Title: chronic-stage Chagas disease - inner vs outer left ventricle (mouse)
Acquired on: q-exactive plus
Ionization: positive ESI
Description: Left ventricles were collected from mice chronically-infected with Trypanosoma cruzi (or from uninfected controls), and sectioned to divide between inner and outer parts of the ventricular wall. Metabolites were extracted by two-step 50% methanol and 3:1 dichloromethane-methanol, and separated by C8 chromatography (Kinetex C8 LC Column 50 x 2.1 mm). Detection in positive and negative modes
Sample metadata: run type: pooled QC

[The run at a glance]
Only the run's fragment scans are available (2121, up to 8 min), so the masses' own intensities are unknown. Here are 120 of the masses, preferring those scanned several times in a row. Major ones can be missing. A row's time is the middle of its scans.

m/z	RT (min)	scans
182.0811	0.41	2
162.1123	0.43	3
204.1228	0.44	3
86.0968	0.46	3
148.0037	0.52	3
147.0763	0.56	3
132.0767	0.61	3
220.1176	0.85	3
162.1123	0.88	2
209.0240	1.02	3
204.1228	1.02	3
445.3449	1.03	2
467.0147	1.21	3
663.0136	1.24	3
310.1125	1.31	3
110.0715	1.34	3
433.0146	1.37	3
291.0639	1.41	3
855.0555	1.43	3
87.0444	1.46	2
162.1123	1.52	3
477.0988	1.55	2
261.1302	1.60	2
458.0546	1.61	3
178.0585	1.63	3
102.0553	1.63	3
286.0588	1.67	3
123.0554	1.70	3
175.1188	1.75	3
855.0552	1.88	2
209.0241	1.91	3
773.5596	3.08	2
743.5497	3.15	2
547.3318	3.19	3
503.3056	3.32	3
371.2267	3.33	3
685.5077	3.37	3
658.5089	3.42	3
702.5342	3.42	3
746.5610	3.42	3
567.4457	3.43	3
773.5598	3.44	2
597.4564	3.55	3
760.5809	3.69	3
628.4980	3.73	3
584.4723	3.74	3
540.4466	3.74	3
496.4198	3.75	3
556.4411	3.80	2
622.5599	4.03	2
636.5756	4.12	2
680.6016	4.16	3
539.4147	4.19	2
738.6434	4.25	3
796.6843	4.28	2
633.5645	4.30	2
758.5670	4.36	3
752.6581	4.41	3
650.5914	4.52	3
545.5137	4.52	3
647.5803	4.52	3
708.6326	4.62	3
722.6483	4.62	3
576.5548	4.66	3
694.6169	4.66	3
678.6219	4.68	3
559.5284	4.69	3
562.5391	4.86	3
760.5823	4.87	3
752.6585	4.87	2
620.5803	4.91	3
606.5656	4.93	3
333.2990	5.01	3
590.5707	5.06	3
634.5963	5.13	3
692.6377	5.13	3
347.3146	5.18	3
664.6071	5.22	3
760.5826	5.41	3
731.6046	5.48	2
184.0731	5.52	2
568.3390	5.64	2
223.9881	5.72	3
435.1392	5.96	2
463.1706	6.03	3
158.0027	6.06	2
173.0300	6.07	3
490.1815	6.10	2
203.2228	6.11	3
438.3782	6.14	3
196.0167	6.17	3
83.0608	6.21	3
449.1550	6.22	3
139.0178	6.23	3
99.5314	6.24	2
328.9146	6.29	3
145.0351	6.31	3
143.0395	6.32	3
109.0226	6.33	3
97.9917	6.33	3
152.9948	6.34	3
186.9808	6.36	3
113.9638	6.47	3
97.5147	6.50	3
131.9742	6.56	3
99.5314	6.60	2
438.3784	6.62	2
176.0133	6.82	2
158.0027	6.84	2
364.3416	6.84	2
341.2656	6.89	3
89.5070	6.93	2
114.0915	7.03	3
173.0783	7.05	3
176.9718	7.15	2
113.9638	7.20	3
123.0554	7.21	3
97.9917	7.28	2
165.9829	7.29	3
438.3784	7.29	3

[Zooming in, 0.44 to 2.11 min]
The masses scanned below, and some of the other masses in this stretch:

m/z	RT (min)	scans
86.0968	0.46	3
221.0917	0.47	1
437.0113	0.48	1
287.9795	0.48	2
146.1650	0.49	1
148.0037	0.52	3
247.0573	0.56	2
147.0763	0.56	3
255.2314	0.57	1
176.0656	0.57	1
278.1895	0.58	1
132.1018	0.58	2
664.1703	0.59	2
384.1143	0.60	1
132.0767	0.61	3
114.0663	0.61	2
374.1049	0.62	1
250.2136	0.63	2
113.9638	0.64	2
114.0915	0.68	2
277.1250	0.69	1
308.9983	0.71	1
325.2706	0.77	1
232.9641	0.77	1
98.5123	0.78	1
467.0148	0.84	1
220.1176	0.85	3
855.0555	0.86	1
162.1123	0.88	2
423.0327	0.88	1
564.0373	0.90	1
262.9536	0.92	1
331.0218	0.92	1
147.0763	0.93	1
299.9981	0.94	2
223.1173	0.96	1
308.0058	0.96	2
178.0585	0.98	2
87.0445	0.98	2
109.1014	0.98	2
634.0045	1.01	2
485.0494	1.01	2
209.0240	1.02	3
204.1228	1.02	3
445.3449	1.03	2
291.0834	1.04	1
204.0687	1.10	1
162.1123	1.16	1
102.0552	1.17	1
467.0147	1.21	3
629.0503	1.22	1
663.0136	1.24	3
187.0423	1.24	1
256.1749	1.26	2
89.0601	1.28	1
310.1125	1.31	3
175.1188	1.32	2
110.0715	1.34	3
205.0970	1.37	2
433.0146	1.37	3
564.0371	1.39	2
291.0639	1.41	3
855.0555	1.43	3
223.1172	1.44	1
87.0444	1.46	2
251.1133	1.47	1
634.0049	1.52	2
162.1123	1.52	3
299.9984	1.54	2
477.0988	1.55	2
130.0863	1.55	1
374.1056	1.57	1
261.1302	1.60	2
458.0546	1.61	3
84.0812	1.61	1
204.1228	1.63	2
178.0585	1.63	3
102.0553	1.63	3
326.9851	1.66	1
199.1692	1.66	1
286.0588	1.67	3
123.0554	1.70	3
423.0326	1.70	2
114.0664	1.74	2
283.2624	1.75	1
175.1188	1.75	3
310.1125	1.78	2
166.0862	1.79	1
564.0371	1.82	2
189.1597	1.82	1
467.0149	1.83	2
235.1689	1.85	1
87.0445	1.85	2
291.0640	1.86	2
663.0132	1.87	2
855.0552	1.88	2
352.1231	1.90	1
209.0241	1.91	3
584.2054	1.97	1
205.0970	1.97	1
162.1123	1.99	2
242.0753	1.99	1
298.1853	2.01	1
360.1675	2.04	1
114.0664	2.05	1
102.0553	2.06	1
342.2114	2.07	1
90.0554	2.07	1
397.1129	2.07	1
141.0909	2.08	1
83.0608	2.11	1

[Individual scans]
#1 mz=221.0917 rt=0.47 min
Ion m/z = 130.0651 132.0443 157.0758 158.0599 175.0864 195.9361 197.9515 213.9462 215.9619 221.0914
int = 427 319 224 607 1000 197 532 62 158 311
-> [M+H]+ of C11H12N2O3; best candidate, uncertain: Oxindolylalanine, NC(CC1C(=O)Nc2ccccc21)C(=O)O. Estimated probability 0.60.
Peak assignments: m/z 221.0914 C11H13N2O3+ (precursor) | m/z 175.0864 C10H11N2O+ loss of CH2O2 | m/z 158.0599 C10H8NO+ loss of CH5NO2 | m/z 157.0758 C10H9N2+ loss of CH2O2 + H2O | m/z 132.0443 C8H6NO+ loss of C3H7NO2 | m/z 130.0651 C9H8N+ loss of C2H5NO3
Ranked candidates for C11H12N2O3 [M+H]+: 60% Oxindolylalanine, NC(CC1C(=O)Nc2ccccc21)C(=O)O | 4% O=C(O)C1CC2c3ccccc3NOC2N1 | 4% 2-(3-amino-2-oxo-3,4-dihydro-1H-quinolin-4-yl)acetic acid, NC1C(=O)Nc2ccccc2C1CC(=O)O | 3% O=C(O)C1CC2(O)c3ccccc3NC2N1 | 29% none of these

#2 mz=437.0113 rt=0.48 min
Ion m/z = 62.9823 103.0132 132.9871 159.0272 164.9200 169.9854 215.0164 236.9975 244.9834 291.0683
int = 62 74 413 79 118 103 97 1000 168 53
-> Formula candidates: C19H15Cl2N2O4S+, score 0.08.

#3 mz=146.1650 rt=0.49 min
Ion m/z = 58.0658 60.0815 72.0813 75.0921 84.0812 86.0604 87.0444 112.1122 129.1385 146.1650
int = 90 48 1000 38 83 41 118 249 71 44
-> Neutral formula C7H19N3 ([M+H]+); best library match spermidine, SMILES NCCCCNCCCN.
Peak assignments: m/z 146.1650 C7H20N3+ (precursor) | m/z 129.1385 C7H17N2+ loss of NH3 | m/z 75.0921 C3H11N2+ loss of C4H9N | m/z 72.0813 C4H10N+ (*CCCCN) | m/z 58.0658 C3H8N+ loss of C4H12N2

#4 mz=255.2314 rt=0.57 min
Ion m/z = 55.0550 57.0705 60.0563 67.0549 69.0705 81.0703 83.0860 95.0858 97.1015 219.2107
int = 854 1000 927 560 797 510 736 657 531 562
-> The ion is C16H31O2+. Estimated probability 1.00. Likely class: Fatty Acyls.
Peak assignments: m/z 219.2107 C16H27+ loss of 2 H2O | m/z 97.1015 C7H13+ loss of C9H18O2 | m/z 95.0858 C7H11+ loss of C9H20O2 | m/z 83.0860 C6H11+ loss of C10H20O2 | m/z 81.0703 C6H9+ loss of C10H22O2 | m/z 69.0705 C5H9+ loss of C11H22O2 | m/z 67.0549 C5H7+ loss of C11H24O2 | m/z 57.0705 C4H9+ loss of C12H22O2 | m/z 55.0550 C4H7+

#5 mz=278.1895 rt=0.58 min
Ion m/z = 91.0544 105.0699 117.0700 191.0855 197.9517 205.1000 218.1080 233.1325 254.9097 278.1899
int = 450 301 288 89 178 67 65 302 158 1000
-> The ion is C20H24N+. Estimated probability 1.00. Likely class: Dibenzocycloheptenes.
Peak assignments: m/z 278.1899 C20H24N+ (precursor) | m/z 233.1325 C18H17+ loss of C2H7N | m/z 191.0855 C15H11+ loss of C5H13N | m/z 117.0700 C9H9+ loss of C11H15N | m/z 105.0699 C8H9+ loss of C12H15N | m/z 91.0544 C7H7+ loss of C13H17N

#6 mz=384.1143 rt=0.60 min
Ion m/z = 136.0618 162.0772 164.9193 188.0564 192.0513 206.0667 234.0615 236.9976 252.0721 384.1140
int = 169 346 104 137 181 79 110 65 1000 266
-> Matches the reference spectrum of S-N6-succinyladenosine. Formula C14H17N5O8, ion [M+H]+, structure C1(O)C(O)C(CO)OC1n1cnc2c(NC(CC(=O)O)C(=O)O)ncnc21. Belongs to Purine nucleosides.
Peak assignments: m/z 384.1140 C14H18N5O8+ (precursor) | m/z 136.0618 C5H6N5+ protonated adenine

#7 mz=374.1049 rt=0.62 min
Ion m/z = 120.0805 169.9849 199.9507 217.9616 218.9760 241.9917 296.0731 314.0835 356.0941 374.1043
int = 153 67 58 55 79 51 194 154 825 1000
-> Ion C13H21NNaO10+, likely [M+Na]+ of C13H21NO10; structure open. Estimated probability 0.75.
Peak assignments: m/z 374.1043 C13H21NNaO10+ (precursor) | m/z 356.0941 C13H19NNaO9+ loss of H2O | m/z 314.0835 C11H17NNaO8+ loss of C2H4O2 | m/z 296.0731 C11H15NNaO7+ loss of C2H6O3 | m/z 241.9917 C6H5NNaO8+ loss of C7H16O2 | m/z 120.0805 C8H10N+
Ranked candidates for C13H21NO10 [M+Na]+: 37% N-Acetyl-9-O-acetylneuraminic acid, CC(=O)NC1C(O)CC(O)(C(=O)O)OC1C(O)C(O)COC(C)=O | 14% 7-O-Acetyl-N-acetylneuraminic acid, CC(=O)NC1C(O)CC(O)(C(=O)O)OC1C(OC(C)=O)C(O)CO | 6% CC(=O)NC1C(O)CC(O)(C(=O)O)OC1C(O)C(CO)OC(C)=O | 43% none of these

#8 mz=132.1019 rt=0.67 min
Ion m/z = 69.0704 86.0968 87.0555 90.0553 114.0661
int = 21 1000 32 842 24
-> Ion C6H14NO2+, likely [M+H]+ of C6H13NO2; structure open. Estimated probability 0.97. Likely class: Carboxylic acids and derivatives.
Peak assignments: m/z 90.0553 C3H8NO2+ loss of C3H6 | m/z 86.0968 C5H12N+ loss of CH2O2
Ranked candidates for C6H13NO2 [M+H]+: 37% Leucine, CC(C)CC(N)C(=O)O | 6% Isoleucine, CCC(C)C(N)C(=O)O | 57% none of these

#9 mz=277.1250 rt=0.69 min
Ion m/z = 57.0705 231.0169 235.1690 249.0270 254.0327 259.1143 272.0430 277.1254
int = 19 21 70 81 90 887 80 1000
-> Precursor loses H2O to 259.1143. Formula candidates: C16H21O2S+, score 0.76. Top candidate: [M+H]+ of C16H20O2S.

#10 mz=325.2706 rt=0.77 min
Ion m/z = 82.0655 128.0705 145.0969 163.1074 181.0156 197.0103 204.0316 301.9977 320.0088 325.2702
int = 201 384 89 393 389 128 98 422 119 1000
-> By mass alone: 82.0655 C5H8N+.

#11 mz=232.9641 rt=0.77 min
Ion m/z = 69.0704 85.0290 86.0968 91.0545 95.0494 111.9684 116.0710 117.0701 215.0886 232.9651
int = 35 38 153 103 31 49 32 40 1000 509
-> No confident match or formula.

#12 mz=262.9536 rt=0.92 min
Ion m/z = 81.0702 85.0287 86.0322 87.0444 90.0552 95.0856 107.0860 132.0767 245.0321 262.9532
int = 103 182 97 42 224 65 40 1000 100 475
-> No annotation.

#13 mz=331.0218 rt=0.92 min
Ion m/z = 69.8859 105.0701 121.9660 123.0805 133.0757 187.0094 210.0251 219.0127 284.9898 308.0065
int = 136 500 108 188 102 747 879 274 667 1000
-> By mass alone: 105.0701 C8H9+.

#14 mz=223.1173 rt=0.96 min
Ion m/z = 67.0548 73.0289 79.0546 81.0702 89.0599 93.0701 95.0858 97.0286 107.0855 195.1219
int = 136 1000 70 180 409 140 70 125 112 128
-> Ion C9H19O6+, likely [M+H]+ of C9H18O6; structure open. Estimated probability 0.92.
Peak assignments: m/z 107.0855 C8H11+ | m/z 97.0286 C5H5O2+ | m/z 95.0858 C7H11+ | m/z 93.0701 C7H9+ | m/z 89.0599 C4H9O2+ loss of C5H10O4 | m/z 81.0702 C6H9+ | m/z 79.0546 C6H7+ | m/z 73.0289 C3H5O2+ loss of C6H14O4 | m/z 67.0548 C5H7+
Ranked candidates for C9H18O6 [M+H]+: 59% 2-[2-[2-(2-hydroxyethoxy)ethoxy]ethoxy]ethyl formate, O=COCCOCCOCCOCCO | 41% none of these

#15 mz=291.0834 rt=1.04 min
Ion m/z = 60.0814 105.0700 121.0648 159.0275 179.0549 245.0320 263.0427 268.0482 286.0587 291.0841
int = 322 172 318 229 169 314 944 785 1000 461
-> By mass alone: 105.0700 C8H9+, 60.0814 C3H10N+.

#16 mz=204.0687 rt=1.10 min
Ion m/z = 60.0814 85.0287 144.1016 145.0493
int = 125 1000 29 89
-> Ion formula probably C8H14NO3S+. This ion alone may not settle the call. Estimated probability 0.77.
Peak assignments: m/z 85.0287 C4H5O2+ loss of C4H9NOS

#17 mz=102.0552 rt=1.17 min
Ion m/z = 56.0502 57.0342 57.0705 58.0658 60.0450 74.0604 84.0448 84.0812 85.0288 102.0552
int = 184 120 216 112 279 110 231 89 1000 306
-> Ion C4H8NO2+, likely [M+H]+ of C4H7NO2; structure open. Estimated probability 0.84.
Peak assignments: m/z 102.0552 C4H8NO2+ (precursor) | m/z 85.0288 C4H5O2+ loss of NH3 | m/z 84.0448 C4H6NO+ loss of H2O | m/z 74.0604 C3H8NO+ loss of CO | m/z 60.0450 C2H6NO+ loss of C2H2O | m/z 58.0658 C3H8N+ loss of CO2 | m/z 57.0342 C3H5O+ loss of CH3NO | m/z 56.0502 C3H6N+ loss of CH2O2
Ranked candidates for C4H7NO2 [M+H]+: 13% Homoserine lactone, NC1CCOC1=O | 4% 4-aminooxolan-2-one, NC1COC(=O)C1 | 3% Acetoacetamide, CC(=O)CC(N)=O | 3% 5-aminooxolan-2-one, NC1CCC(=O)O1 | 77% none of these

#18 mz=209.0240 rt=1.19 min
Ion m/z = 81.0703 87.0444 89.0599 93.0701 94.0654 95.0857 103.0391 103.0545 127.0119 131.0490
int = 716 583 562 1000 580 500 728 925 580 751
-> Ion C8H10NaO3S+, likely [M+Na]+ of C8H10O3S; structure open. Estimated probability 0.92. Likely class: Benzene and substituted derivatives. This ion alone may not settle the call.
Peak assignments: m/z 103.0545 C8H7+ | m/z 103.0391 C4H7O3+ loss of C4H3NaS | m/z 93.0701 C7H9+ loss of CHNaO3S | m/z 89.0599 C4H9O2+ loss of C4HNaOS | m/z 87.0444 C4H7O2+ loss of C4H3NaOS | m/z 81.0703 C6H9+ loss of C2HNaO3S

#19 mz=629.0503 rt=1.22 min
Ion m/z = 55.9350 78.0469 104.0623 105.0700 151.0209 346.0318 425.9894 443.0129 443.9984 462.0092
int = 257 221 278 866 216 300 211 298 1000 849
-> By mass alone: 105.0700 C8H9+.

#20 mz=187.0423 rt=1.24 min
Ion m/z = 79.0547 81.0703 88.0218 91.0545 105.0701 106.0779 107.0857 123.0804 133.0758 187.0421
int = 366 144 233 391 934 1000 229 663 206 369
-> Ion C8H11O3S+, likely [M+H]+ of C8H10O3S; structure open. Estimated probability 0.98. Likely class: Benzene and substituted derivatives.
Peak assignments: m/z 187.0421 C8H11O3S+ (precursor) | m/z 123.0804 C8H11O+ loss of O2S | m/z 107.0857 C8H11+ loss of SO3 | m/z 106.0779 C8H10+• | m/z 105.0701 C8H9+ loss of H2O3S | m/z 91.0545 C7H7+ loss of CH4O3S | m/z 81.0703 C6H9+ loss of C2H2O3S | m/z 79.0547 C6H7+ loss of C2H4O3S
Ranked candidates for C8H10O3S [M+H]+: 12% 3,5-dimethylbenzenesulfonic acid, Cc1cc(C)cc(S(=O)(=O)O)c1 | 7% 3,4-dimethylbenzenesulfonic acid, Cc1ccc(S(=O)(=O)O)cc1C | 81% none of these

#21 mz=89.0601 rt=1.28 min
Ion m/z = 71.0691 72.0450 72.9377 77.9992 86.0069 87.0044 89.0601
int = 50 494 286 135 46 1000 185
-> Ion formula probably C4H9O2+. May be an in-source fragment. Some main peaks are unassigned, so the spectrum may be mixed.

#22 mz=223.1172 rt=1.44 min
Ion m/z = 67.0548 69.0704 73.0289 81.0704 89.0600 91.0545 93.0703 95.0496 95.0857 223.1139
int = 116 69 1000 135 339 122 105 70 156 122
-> Ion C9H19O6+, likely [M+H]+ of C9H18O6; structure open. Estimated probability 0.92.
Peak assignments: m/z 95.0857 C7H11+ | m/z 95.0496 C6H7O+ | m/z 93.0703 C7H9+ | m/z 91.0545 C7H7+ | m/z 89.0600 C4H9O2+ loss of C5H10O4 | m/z 81.0704 C6H9+ | m/z 73.0289 C3H5O2+ loss of C6H14O4 | m/z 69.0704 C5H9+ loss of C4H10O6 | m/z 67.0548 C5H7+
Ranked candidates for C9H18O6 [M+H]+: 59% 2-[2-[2-(2-hydroxyethoxy)ethoxy]ethoxy]ethyl formate, O=COCCOCCOCCOCCO | 41% none of these

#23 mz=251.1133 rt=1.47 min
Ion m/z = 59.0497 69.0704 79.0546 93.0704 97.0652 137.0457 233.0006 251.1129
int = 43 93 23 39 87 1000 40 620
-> Formula candidates: C11H15N4O3+, score 0.68. Under C11H15N4O3+: fragments: 137.0457 C5H5N4O+, 97.0652 C6H9O+, 69.0704 C5H9+, 59.0497 C3H7O+.

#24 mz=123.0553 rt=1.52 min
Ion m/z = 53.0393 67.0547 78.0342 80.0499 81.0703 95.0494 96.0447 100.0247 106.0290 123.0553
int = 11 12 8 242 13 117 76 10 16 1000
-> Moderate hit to Nicotinamide, NC(=O)c1cccnc1; C6H6N2O as [M+H]+. The formula is firmer than the structure. Ambiguous: Isonicotinamide (NC(=O)c1ccncc1) fits too. Belongs to Organoheterocyclic compounds > Pyridines and derivatives.
Peak assignments: m/z 123.0553 C6H7N2O+ (precursor) | m/z 106.0290 C6H4NO+ loss of NH3 | m/z 96.0447 C5H6NO+ loss of HCN | m/z 80.0499 C5H6N+ loss of HNCO | m/z 78.0342 C5H4N+ loss of CH3NO | m/z 53.0393 C4H5+ loss of C2H2N2O

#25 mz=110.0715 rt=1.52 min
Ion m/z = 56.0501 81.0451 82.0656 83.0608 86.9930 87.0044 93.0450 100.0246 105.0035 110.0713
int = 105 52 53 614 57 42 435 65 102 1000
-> Ion C5H8N3+, likely [M+H]+ of C5H7N3; structure open. Estimated probability 0.98.
Peak assignments: m/z 110.0713 C5H8N3+ (precursor) | m/z 93.0450 C5H5N2+ loss of NH3 | m/z 83.0608 C4H7N2+ loss of HCN | m/z 81.0451 C4H5N2+ loss of CH3N | m/z 56.0501 C3H6N+ loss of C2H2N2
Ranked candidates for C5H7N3 [M+H]+: 16% 2-(1H-imidazol-5-yl)ethenamine, NC=Cc1cnc[nH]1 | 84% none of these

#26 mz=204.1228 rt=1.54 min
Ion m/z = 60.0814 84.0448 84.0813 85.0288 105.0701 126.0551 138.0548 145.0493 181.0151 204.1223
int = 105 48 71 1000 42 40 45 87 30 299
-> [M+H]+, C9H17NO4, CC(=O)OC(CC(=O)[O-])C[N+](C)(C)C, Acetylcarnitine [level 2]. Belongs to Lipids and lipid-like molecules > Fatty Acyls.
Peak assignments: m/z 204.1223 C9H18NO4+ (precursor) | m/z 145.0493 C6H9O4+ loss of C3H9N | m/z 85.0288 C4H5O2+ acylcarnitine marker | m/z 84.0813 C5H10N+ loss of C4H8O4 | m/z 60.0814 C3H10N+ protonated trimethylamine

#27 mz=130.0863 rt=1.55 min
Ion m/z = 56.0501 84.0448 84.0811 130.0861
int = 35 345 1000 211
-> Ion C6H12NO2+, likely [M+H]+ of C6H11NO2; structure open. Estimated probability 0.99. Likely class: Carboxylic acids and derivatives.
Peak assignments: m/z 130.0861 C6H12NO2+ (precursor) | m/z 84.0811 C5H10N+ loss of CH2O2 | m/z 84.0448 C4H6NO+ loss of C2H6O
Ranked candidates for C6H11NO2 [M+H]+: 35% Pipecolic acid, O=C(O)C1CCCCN1 | 65% none of these

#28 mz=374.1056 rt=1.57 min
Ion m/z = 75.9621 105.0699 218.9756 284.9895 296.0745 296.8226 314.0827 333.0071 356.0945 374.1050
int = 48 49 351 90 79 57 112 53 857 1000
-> Ion formula probably C13H21NNaO10+. Estimated probability 0.71.
Peak assignments: m/z 374.1050 C13H21NNaO10+ (precursor) | m/z 356.0945 C13H19NNaO9+ loss of H2O | m/z 296.0745 C11H15NNaO7+ loss of C2H6O3 | m/z 105.0699 C8H9+
Ranked candidates for C13H21NO10 [M+Na]+: 43% N-Acetyl-9-O-acetylneuraminic acid, CC(=O)NC1C(O)CC(O)(C(=O)O)OC1C(O)C(O)COC(C)=O | 6% CC(=O)NC1C(O)C(C(C)=O)C(O)(C(=O)O)OC1C(O)C(O)CO | 5% 7-O-Acetyl-N-acetylneuraminic acid, CC(=O)NC1C(O)CC(O)(C(=O)O)OC1C(OC(C)=O)C(O)CO | 5% CC(=O)NC1C(O)CC(O)(C(=O)O)OC1C(O)C(CO)OC(C)=O | 41% none of these

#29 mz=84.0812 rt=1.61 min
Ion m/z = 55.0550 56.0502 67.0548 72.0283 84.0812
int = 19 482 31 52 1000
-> Ion C5H10N+, likely [M+H]+ of C5H9N; structure open. Estimated probability 0.87.
Peak assignments: m/z 84.0812 C5H10N+ (precursor) | m/z 67.0548 C5H7+ loss of NH3 | m/z 56.0502 C3H6N+ loss of C2H4

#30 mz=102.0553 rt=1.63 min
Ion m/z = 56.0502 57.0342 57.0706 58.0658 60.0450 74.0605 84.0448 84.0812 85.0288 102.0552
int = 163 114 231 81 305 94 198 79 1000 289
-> Ion C4H8NO2+, likely [M+H]+ of C4H7NO2; structure open. Estimated probability 0.84.
Peak assignments: m/z 102.0552 C4H8NO2+ (precursor) | m/z 85.0288 C4H5O2+ loss of NH3 | m/z 84.0448 C4H6NO+ loss of H2O | m/z 74.0605 C3H8NO+ loss of CO | m/z 60.0450 C2H6NO+ loss of C2H2O | m/z 58.0658 C3H8N+ loss of CO2 | m/z 57.0342 C3H5O+ loss of CH3NO | m/z 56.0502 C3H6N+ loss of CH2O2
Ranked candidates for C4H7NO2 [M+H]+: 13% Homoserine lactone, NC1CCOC1=O | 4% 4-aminooxolan-2-one, NC1COC(=O)C1 | 3% Acetoacetamide, CC(=O)CC(N)=O | 3% 5-aminooxolan-2-one, NC1CCC(=O)O1 | 77% none of these

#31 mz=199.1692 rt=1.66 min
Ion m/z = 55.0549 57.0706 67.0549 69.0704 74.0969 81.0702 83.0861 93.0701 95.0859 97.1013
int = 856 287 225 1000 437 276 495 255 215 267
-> Ion C12H23O2+, likely [M+H]+ of C12H22O2; structure open. Estimated probability 0.71.
Peak assignments: m/z 97.1013 C7H13+ loss of C5H10O2 | m/z 95.0859 C7H11+ loss of C5H12O2 | m/z 93.0701 C7H9+ | m/z 83.0861 C6H11+ loss of C6H12O2 | m/z 81.0702 C6H9+ loss of C6H14O2 | m/z 69.0704 C5H9+ loss of C7H14O2 | m/z 67.0549 C5H7+ loss of C7H16O2 | m/z 57.0706 C4H9+ loss of C8H14O2 | m/z 55.0549 C4H7+ loss of C8H16O2

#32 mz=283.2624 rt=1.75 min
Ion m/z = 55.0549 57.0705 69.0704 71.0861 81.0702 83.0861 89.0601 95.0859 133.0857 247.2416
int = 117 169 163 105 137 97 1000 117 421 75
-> A weak lead: FA 18:1, C18H34O2, [M+H]+. Estimated probability 0.51.
Peak assignments: m/z 247.2416 C18H31+ loss of 2 H2O | m/z 95.0859 C7H11+ loss of C11H24O2 | m/z 83.0861 C6H11+ | m/z 81.0702 C6H9+ | m/z 71.0861 C5H11+ | m/z 69.0704 C5H9+ | m/z 57.0705 C4H9+ | m/z 55.0549 C4H7+

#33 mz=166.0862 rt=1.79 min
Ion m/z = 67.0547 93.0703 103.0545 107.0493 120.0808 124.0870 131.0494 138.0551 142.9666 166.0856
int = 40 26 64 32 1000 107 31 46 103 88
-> The ion is C9H12NO2+. Estimated probability 1.00. Likely class: Carboxylic acids and derivatives.
Peak assignments: m/z 166.0856 C9H12NO2+ (precursor) | m/z 138.0551 C7H8NO2+ loss of C2H4 | m/z 120.0808 C8H10N+ loss of CH2O2 | m/z 103.0545 C8H7+ loss of CH5NO2 | m/z 67.0547 C5H7+ loss of C4H5NO2

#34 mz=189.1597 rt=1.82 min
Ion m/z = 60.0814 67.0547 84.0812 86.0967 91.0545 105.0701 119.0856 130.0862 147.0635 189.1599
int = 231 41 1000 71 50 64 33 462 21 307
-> The ion is C9H21N2O2+. Estimated probability 1.00. Likely class: Carboxylic acids and derivatives.
Peak assignments: m/z 189.1599 C9H21N2O2+ (precursor) | m/z 130.0862 C6H12NO2+ loss of C3H9N | m/z 91.0545 C7H7+ | m/z 86.0967 C5H12N+ loss of C4H9NO2 | m/z 84.0812 C5H10N+ loss of C4H11NO2 | m/z 67.0547 C5H7+ | m/z 60.0814 C3H10N+ loss of C6H11NO2

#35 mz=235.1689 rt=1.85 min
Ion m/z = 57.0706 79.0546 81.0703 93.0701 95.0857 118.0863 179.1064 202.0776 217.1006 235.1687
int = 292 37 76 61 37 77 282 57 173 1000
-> Ion C15H23O2+, likely [M+H]+ of C15H22O2; structure open. Estimated probability 0.94.
Peak assignments: m/z 235.1687 C15H23O2+ (precursor) | m/z 179.1064 C11H15O2+ loss of C4H8 | m/z 95.0857 C7H11+ loss of C8H12O2 | m/z 93.0701 C7H9+ loss of C8H14O2 | m/z 81.0703 C6H9+ loss of C9H14O2 | m/z 79.0546 C6H7+ loss of C9H16O2 | m/z 57.0706 C4H9+ loss of C11H14O2
Ranked candidates for C15H22O2 [M+H]+: 22% 3,5-Di-tert-butylbenzoic acid, CC(C)(C)c1cc(C(=O)O)cc(C(C)(C)C)c1 | 11% 3,5-Ditert-butyl-4-hydroxybenzaldehyde, CC(C)(C)c1cc(C=O)cc(C(C)(C)C)c1O | 11% 3,5-Di-tert-butylsalicylaldehyde, CC(C)(C)c1cc(C=O)c(O)c(C(C)(C)C)c1 | 56% none of these

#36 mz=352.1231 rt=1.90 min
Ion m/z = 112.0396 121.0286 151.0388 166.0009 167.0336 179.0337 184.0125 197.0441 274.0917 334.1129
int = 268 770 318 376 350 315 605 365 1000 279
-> Ion C13H22NO10+, likely [M+H]+ of C13H21NO10; structure open. Estimated probability 0.95. Likely class: Organooxygen compounds.
Peak assignments: m/z 334.1129 C13H20NO9+ loss of H2O | m/z 274.0917 C11H16NO7+ loss of C2H6O3 | m/z 179.0337 C9H7O4+ | m/z 167.0336 C8H7O4+ | m/z 151.0388 C8H7O3+ | m/z 121.0286 C7H5O2+ | m/z 112.0396 C5H6NO2+
Ranked candidates for C13H21NO10 [M+H]+: 10% N-Acetyl-9-O-acetylneuraminic acid, CC(=O)NC1C(O)CC(O)(C(=O)O)OC1C(O)C(O)COC(C)=O | 5% CC(=O)NC1C(OC(C)=O)CC(O)(C(=O)O)OC1C(O)C(O)CO | 5% 7-O-Acetyl-N-acetylneuraminic acid, CC(=O)NC1C(O)CC(O)(C(=O)O)OC1C(OC(C)=O)C(O)CO | 3% CC(=O)N(C(C)=O)C1C(O)CC(O)(C(=O)O)OC1C(O)C(O)CO | 77% none of these

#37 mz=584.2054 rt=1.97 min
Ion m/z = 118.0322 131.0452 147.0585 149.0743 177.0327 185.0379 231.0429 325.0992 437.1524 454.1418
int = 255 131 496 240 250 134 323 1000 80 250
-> Ion C21H38N5O10S2+, likely [M+H]+ of C21H37N5O10S2; structure open. Estimated probability 0.93.
Peak assignments: m/z 149.0743 C5H13N2OS+ | m/z 147.0585 C5H11N2OS+ | m/z 131.0452 C4H7N2O3+ | m/z 118.0322 C4H8NOS+
Ranked candidates for C21H37N5O10S2 [M+H]+: 23% CC(C)(CO)C(O)C(=O)NCCC(=O)NCCSSCC(NC(=O)CCC(N)C(=O)O)C(=O)NCC(=O)O (in silico) | 77% none of these

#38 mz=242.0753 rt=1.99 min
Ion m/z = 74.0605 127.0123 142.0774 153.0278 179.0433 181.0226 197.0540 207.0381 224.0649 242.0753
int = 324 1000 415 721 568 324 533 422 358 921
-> Precursor loses H2O to 224.0649, H2O + NH3 to 207.0381, CH3NO to 197.0540. By mass alone: 74.0605 C3H8NO+.

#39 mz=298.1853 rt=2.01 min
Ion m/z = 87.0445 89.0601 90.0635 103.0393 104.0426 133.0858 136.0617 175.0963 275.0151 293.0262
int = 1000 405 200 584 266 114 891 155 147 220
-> Ion formula probably C12H28NO7+. The call may need more than this one scan. Estimated probability 0.56.
Peak assignments: m/z 103.0393 C4H7O3+ | m/z 89.0601 C4H9O2+ | m/z 87.0445 C4H7O2+
Ranked candidates for C12H24O7 [M+NH4]+: 7% O=CCOCCOCCOCCOCCOCCO | 4% 1,4,7,10,13,16-hexaoxacyclooctadecan-2-ol, OC1COCCOCCOCCOCCOCCO1 | 89% none of these

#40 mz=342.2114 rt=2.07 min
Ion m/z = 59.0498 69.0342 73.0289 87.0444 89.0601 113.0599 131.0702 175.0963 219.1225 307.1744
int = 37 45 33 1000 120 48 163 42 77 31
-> Ion C14H32NO8+, likely [M+NH4]+ of C14H28O8; structure open. Estimated probability 0.99.
Peak assignments: m/z 175.0963 C8H15O4+ | m/z 131.0702 C6H11O3+ | m/z 113.0599 C6H9O2+ | m/z 89.0601 C4H9O2+ | m/z 87.0444 C4H7O2+ | m/z 69.0342 C4H5O+
Ranked candidates for C14H28O8 [M+NH4]+: 34% formylmethyl hexaethylene glycol, O=CCOCCOCCOCCOCCOCCOCCO | 5% O=C(O)CCCOCCOCCOCCOCCOCCO (in silico) | 61% none of these

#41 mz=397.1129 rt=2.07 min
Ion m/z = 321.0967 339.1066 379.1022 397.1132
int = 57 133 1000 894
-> Formula C18H20O10 ([M+H]+), rings plus double bonds: 9. No structure assigned.
Peak assignments: m/z 397.1132 C18H21O10+ (precursor) | m/z 379.1022 C18H19O9+ loss of H2O | m/z 339.1066 C16H19O8+ loss of C2H2O2 | m/z 321.0967 C16H17O7+ loss of C2H4O3

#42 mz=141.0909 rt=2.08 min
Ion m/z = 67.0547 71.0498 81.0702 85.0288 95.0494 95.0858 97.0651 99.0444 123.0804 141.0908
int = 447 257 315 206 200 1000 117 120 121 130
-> Ion C8H13O2+, likely [M+H]+ of C8H12O2; structure open. Estimated probability 0.71.
Peak assignments: m/z 141.0908 C8H13O2+ (precursor) | m/z 123.0804 C8H11O+ loss of H2O | m/z 99.0444 C5H7O2+ loss of C3H6 | m/z 97.0651 C6H9O+ loss of C2H4O | m/z 95.0858 C7H11+ loss of CH2O2 | m/z 95.0494 C6H7O+ loss of C2H6O | m/z 85.0288 C4H5O2+ loss of C4H8 | m/z 81.0702 C6H9+ loss of C2H4O2 | m/z 71.0498 C4H7O+ loss of C4H6O | m/z 67.0547 C5H7+ loss of C3H6O2
Ranked candidates for C8H14O3 [M+H-H2O]+: 10% 2-Oxooctanoic acid, CCCCCCC(=O)C(=O)O | 4% 4-keto-n-caprylic acid, CCCCC(=O)CCC(=O)O | 86% none of these

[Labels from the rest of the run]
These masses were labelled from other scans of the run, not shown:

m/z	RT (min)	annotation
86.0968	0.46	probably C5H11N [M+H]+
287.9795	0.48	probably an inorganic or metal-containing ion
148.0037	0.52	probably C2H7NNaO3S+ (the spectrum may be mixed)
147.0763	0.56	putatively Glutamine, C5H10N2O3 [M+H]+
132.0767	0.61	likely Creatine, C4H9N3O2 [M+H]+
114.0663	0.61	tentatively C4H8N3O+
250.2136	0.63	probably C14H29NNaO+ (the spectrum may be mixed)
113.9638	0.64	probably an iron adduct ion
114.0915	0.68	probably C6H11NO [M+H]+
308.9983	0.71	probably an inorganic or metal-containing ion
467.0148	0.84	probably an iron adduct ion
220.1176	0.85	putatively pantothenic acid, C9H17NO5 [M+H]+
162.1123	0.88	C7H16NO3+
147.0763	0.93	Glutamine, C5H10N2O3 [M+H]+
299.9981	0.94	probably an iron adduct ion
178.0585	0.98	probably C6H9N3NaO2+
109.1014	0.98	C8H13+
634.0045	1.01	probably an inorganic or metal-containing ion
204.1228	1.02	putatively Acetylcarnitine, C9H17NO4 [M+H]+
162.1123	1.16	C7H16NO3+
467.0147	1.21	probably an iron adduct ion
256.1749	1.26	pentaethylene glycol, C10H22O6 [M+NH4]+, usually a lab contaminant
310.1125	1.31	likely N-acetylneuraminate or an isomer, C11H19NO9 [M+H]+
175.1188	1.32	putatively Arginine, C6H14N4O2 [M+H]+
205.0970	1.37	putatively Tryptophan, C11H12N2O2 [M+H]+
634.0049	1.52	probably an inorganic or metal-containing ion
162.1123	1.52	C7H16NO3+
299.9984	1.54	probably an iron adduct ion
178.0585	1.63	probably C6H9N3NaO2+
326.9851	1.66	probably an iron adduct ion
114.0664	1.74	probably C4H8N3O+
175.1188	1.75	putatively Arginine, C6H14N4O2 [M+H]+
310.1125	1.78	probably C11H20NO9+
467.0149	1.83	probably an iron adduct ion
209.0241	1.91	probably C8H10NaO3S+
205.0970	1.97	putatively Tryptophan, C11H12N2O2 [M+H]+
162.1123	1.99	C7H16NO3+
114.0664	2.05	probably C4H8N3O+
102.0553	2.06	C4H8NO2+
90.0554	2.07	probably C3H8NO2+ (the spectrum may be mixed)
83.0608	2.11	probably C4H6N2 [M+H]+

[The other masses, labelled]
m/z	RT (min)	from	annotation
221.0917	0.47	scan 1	tentatively Oxindolylalanine, C11H12N2O3 [M+H]+
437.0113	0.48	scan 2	unlabelled
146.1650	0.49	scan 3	putatively spermidine, C7H19N3 [M+H]+
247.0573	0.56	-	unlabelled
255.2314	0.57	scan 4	C16H31O2+
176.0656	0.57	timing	probably [M+2Na-H]+ of the molecule that gives 132.1018 (C6H13NO2)
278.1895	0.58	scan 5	C20H24N+
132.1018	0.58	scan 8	probably C6H13NO2 [M+H]+
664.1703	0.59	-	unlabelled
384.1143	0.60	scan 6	putatively S-N6-succinyladenosine, C14H17N5O8 [M+H]+
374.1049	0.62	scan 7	probably C13H21NO10 [M+Na]+
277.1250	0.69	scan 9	unlabelled
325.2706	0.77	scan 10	unlabelled
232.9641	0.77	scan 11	unlabelled
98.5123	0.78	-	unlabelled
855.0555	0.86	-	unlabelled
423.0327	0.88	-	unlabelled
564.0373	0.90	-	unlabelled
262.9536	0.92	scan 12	unlabelled
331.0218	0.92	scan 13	unlabelled
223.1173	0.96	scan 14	probably C9H18O6 [M+H]+
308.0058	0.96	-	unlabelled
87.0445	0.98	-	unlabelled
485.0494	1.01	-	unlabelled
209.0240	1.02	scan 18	probably C8H10O3S [M+Na]+
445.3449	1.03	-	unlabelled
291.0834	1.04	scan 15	unlabelled
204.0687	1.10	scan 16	tentatively C8H14NO3S+
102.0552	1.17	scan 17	probably C4H7NO2 [M+H]+
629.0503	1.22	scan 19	unlabelled
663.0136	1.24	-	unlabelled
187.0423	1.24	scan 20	probably C8H10O3S [M+H]+
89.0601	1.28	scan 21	tentatively C4H9O2+ (the spectrum may be mixed)
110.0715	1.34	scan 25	probably C5H7N3 [M+H]+
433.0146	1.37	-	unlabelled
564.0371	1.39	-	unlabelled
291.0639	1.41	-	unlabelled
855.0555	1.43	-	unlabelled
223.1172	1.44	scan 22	probably C9H18O6 [M+H]+
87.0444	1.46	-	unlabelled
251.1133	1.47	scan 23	unlabelled
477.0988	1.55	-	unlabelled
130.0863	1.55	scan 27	probably C6H11NO2 [M+H]+
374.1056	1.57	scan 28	tentatively C13H21NNaO10+
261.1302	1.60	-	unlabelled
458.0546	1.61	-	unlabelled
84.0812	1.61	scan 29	probably C5H9N [M+H]+
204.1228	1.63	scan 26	putatively Acetylcarnitine, C9H17NO4 [M+H]+
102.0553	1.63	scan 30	probably C4H7NO2 [M+H]+
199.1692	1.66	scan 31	probably C12H22O2 [M+H]+
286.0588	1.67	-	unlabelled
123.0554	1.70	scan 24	tentatively Nicotinamide or an isomer, C6H6N2O [M+H]+
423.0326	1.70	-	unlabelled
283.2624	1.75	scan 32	tentatively FA 18:1, C18H34O2 [M+H]+
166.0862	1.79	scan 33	C9H12NO2+
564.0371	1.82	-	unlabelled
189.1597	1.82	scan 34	C9H21N2O2+
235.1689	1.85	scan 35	probably C15H22O2 [M+H]+
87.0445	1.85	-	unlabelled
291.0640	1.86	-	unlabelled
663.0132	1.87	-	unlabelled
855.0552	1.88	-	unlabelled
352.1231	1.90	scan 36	probably C13H21NO10 [M+H]+
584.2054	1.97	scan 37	probably C21H37N5O10S2 [M+H]+
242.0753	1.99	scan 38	unlabelled
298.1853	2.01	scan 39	tentatively C12H28NO7+
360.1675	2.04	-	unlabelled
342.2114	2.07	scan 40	probably C14H28O8 [M+NH4]+
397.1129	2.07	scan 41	probably C18H20O10 [M+H]+
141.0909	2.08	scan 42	probably C8H12O2 [M+H]+

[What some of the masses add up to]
- At 0.58 min, 2 masses probably come from one molecule, C6H13NO2: 132.1018 [M+H]+ and 176.0656 [M+2Na-H]+.